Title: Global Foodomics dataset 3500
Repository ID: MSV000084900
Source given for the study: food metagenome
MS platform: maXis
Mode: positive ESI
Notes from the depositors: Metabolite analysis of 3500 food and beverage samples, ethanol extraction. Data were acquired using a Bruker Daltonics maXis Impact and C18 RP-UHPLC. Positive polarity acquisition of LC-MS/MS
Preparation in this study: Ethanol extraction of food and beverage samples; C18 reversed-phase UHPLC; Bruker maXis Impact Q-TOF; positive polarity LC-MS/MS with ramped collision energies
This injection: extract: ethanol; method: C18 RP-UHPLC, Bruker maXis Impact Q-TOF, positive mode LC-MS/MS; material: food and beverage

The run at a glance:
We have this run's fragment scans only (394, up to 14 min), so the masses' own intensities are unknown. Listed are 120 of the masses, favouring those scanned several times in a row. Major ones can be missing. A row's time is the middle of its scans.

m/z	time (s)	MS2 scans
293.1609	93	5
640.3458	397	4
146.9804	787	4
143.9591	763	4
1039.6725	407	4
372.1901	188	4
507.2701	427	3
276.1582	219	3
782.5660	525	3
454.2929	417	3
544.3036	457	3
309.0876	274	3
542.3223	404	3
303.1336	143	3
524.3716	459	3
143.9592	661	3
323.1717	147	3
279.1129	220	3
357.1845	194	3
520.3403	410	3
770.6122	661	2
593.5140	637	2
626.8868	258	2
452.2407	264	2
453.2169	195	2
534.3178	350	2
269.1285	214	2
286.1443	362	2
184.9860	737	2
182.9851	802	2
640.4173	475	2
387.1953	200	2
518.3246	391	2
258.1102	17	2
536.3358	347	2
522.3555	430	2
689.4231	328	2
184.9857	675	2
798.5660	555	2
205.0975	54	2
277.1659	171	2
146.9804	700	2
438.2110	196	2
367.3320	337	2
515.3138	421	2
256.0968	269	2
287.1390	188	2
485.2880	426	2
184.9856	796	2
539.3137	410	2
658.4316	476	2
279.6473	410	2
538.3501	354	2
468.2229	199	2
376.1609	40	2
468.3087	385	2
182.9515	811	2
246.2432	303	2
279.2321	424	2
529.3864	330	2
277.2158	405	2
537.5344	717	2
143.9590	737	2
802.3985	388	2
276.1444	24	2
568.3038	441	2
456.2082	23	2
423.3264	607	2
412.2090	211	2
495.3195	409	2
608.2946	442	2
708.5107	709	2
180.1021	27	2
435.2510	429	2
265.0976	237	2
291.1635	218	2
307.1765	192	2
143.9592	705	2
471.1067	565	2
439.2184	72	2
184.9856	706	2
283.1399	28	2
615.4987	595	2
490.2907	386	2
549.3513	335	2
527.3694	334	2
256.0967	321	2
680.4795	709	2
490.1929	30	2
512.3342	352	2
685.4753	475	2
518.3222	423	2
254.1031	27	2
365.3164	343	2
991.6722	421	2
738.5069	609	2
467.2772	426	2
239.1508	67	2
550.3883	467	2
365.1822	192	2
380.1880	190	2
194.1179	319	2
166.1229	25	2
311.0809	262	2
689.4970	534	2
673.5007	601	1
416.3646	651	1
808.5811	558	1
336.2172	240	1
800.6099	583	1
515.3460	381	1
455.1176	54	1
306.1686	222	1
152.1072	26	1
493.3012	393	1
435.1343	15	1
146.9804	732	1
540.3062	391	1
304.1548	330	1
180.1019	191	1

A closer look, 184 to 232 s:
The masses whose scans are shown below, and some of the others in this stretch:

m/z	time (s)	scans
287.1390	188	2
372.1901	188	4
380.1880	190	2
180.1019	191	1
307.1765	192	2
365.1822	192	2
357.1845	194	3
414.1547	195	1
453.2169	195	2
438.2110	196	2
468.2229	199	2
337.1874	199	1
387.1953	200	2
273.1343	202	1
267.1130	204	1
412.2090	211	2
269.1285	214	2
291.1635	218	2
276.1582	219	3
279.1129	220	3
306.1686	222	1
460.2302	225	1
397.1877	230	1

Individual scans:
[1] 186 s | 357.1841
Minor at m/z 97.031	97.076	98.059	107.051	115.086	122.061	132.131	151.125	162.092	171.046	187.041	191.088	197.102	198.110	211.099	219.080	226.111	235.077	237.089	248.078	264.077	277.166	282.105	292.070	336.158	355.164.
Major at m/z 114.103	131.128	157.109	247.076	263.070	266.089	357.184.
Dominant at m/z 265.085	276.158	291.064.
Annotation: By mass alone: 157.109 C6H13N4O+, 114.103 C5H12N3+.

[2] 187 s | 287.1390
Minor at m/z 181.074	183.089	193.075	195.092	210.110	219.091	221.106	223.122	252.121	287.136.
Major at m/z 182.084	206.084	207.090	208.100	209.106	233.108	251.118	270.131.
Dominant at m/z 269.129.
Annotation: Ion C16H19N2O3+, likely [M+H]+ of C16H18N2O3; structure open.
Possible structures for C16H18N2O3 [M+H]+ (probability): 7% 5-(9H-pyrido[3,4-b]indol-1-yl)pentane-1,2,5-triol, OCC(O)CCC(O)c1nccc2c1[nH]c1ccccc12 (in silico); 5% CC(C(O)CO)C(O)c1nccc2c1[nH]c1ccccc12 (in silico); 3% OCC(O)C(O)CCc1nccc2c1[nH]c1ccccc12 (in silico); 85% not listed
Assigned peaks: 182.084 C12H10N2+•; 195.092 C13H11N2+ loss of C3H8O3; 206.084 C14H10N2+•; 207.090 C11H13NO3+•; 208.100 C14H12N2+•; 233.108 C16H13N2+ loss of 3 H2O; 251.118 C16H15N2O+ loss of 2 H2O; 269.129 C16H17N2O2+ loss of H2O

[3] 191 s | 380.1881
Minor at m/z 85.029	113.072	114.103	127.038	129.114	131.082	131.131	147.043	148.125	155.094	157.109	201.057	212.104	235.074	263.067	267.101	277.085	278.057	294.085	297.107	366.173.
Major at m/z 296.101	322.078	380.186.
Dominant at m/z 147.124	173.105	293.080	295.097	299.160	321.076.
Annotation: By mass alone: 157.109 C6H13N4O+, 147.124 C5H15N4O+, 131.082 C5H11N2O2+, 114.103 C5H12N3+, 113.072 C5H9N2O+.

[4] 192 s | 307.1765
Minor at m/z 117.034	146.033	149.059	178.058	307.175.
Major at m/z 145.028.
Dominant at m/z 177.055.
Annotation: Putatively Feruloyl agmatine (C15H22N4O3, [M+H]+): COc1cc(C=CC(=O)NCCCCN=C(N)N)ccc1O Isomers are not excluded.
Assigned peaks: 117.034 C8H5O+; 145.028 C9H5O2+; 149.059 C9H9O2+; 177.055 C10H9O3+ feruloyl acylium; 307.175 C15H23N4O3+ precursor

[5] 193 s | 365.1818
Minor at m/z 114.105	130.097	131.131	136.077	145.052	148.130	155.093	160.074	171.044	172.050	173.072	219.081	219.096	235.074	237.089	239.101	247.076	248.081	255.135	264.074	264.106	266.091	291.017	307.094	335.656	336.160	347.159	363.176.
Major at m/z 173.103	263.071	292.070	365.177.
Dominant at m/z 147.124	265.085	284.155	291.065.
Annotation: By mass alone: 173.103 C6H13N4O2+, 155.093 C6H11N4O+, 147.124 C5H15N4O+.

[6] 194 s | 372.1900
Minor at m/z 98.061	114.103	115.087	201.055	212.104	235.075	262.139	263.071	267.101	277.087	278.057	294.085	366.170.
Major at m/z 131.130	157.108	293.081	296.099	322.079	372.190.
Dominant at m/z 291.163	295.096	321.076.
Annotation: By mass alone: 157.108 C6H13N4O+, 131.130 C5H15N4+, 115.087 C5H11N2O+, 114.103 C5H12N3+, 98.061 C5H8NO+.

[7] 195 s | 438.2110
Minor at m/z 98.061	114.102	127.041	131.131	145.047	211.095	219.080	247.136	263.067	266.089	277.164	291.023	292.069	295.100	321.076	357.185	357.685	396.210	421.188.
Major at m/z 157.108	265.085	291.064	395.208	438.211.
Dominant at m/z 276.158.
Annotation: Losses from the precursor: C6H10O5 to 276.158. By mass alone: 157.108 C6H13N4O+, 98.061 C5H8NO+.

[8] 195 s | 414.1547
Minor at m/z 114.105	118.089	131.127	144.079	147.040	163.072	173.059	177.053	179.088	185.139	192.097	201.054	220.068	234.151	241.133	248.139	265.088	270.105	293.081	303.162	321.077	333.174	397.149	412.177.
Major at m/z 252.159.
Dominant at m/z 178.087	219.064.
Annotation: Best ion formula, uncertain: C22H24NO7+. This scan alone may not settle the call.

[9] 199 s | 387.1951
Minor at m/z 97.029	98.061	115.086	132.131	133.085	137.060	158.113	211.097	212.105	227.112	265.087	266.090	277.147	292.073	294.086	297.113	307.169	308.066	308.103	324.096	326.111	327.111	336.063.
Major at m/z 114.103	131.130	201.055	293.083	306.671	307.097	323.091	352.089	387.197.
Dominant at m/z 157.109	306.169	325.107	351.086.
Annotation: By mass alone: 131.130 C5H15N4+, 114.103 C5H12N3+, 98.061 C5H8NO+.

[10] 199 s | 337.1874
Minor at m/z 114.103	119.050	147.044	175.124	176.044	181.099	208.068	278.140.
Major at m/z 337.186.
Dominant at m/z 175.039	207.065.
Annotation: [M+H]+ of C16H24N4O4; best candidate, uncertain: Sinapoylagmatine, COc1cc(C=CC(=O)NCCCCN=C(N)N)cc(OC)c1O.
Possible structures for C16H24N4O4 [M+H]+ (probability): 65% Sinapoylagmatine, COc1cc(C=CC(=O)NCCCCN=C(N)N)cc(OC)c1O; 35% not listed
Assigned peaks: 114.103 C5H12N3+; 119.050 C8H7O+; 147.044 C9H7O2+; 175.039 C10H7O3+; 175.124 C11H15N2+; 207.065 C11H11O4+; 278.140 C15H20NO4+ loss of CH5N3; 337.186 C16H25N4O4+ precursor

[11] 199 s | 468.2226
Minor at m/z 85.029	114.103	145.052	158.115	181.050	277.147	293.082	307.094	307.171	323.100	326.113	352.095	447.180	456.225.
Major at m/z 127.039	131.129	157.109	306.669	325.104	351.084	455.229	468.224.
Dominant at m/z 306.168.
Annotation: By mass alone: 157.109 C6H13N4O+, 131.129 C5H15N4+, 127.039 C6H7O3+, 114.103 C5H12N3+, 85.029 C4H5O2+.

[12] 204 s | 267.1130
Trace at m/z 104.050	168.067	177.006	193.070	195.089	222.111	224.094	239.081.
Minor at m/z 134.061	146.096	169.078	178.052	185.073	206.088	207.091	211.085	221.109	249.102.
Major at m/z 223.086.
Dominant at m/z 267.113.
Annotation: The ion is C16H15N2O2+.

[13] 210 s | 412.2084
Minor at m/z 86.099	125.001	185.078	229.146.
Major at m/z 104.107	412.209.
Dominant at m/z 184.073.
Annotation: A weak lead: LPC 9:1;O, C17H34NO8P, [M+H]+.
Assigned peaks: 104.107 C5H14NO+; 125.001 C2H6O4P+; 184.073 C5H15NO4P+; 412.209 C17H35NO8P+ precursor

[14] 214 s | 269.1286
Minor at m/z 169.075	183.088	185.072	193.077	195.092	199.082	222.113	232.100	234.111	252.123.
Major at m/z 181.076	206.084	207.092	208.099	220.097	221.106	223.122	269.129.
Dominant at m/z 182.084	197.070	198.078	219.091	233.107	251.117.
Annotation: Best ion formula, uncertain: C16H17N2O2+. This ion alone may not settle the call.

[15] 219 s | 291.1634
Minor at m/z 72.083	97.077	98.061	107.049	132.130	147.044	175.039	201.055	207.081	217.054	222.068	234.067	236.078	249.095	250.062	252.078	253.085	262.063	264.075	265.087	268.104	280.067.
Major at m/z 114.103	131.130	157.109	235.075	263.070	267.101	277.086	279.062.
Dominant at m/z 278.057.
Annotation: By mass alone: 131.130 C5H15N4+.

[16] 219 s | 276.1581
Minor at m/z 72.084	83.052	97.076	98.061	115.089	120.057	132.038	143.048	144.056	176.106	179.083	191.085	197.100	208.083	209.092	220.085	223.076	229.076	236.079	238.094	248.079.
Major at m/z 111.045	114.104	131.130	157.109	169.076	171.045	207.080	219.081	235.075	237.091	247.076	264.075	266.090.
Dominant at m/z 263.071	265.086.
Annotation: By mass alone: 157.109 C6H13N4O+, 131.130 C5H15N4+, 111.045 C6H7O2+, 98.061 C5H8NO+.

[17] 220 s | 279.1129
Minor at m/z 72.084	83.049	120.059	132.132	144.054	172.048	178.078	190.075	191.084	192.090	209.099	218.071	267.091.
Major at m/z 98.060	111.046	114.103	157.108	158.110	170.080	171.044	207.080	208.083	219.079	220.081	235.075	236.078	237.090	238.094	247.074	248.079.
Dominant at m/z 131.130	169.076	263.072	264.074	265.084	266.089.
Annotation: Best ion formula, uncertain: C17H15N2O2+. Much of the strong signal is not assigned to this ion.

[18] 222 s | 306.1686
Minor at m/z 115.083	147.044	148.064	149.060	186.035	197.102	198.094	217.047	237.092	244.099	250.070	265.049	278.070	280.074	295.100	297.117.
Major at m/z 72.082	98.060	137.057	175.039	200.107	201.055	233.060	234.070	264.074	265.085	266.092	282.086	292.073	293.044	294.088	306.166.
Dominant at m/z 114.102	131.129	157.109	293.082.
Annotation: By mass alone: 157.109 C6H13N4O+, 131.129 C5H15N4+, 98.060 C5H8NO+.

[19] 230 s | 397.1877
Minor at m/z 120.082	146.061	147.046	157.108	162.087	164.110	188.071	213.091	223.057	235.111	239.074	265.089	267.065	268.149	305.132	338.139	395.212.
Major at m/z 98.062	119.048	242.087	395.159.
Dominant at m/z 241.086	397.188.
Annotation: Ranked ion formulas (unconfirmed): C21H25N4O4+, score 0.17.

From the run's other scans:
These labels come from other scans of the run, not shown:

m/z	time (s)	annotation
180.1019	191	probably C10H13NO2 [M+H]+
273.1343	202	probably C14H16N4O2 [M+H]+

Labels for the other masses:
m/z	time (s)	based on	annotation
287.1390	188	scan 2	probably C16H18N2O3 [M+H]+
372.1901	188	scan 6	not assigned
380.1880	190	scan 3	not assigned
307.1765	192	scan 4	putatively Feruloyl agmatine, C15H22N4O3 [M+H]+
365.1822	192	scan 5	not assigned
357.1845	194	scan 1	not assigned
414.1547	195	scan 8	tentatively C22H24NO7+
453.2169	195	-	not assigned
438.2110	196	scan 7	not assigned
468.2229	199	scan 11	not assigned
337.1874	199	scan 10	tentatively Sinapoylagmatine, C16H24N4O4 [M+H]+
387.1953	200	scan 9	not assigned
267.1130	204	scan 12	probably C16H15N2O2+
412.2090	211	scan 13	tentatively LPC 9:1;O, C17H34NO8P [M+H]+
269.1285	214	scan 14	tentatively C16H17N2O2+
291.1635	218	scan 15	not assigned
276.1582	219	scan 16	not assigned
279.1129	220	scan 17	tentatively C17H15N2O2+ (the spectrum may be mixed)
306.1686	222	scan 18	not assigned
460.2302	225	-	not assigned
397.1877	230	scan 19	not assigned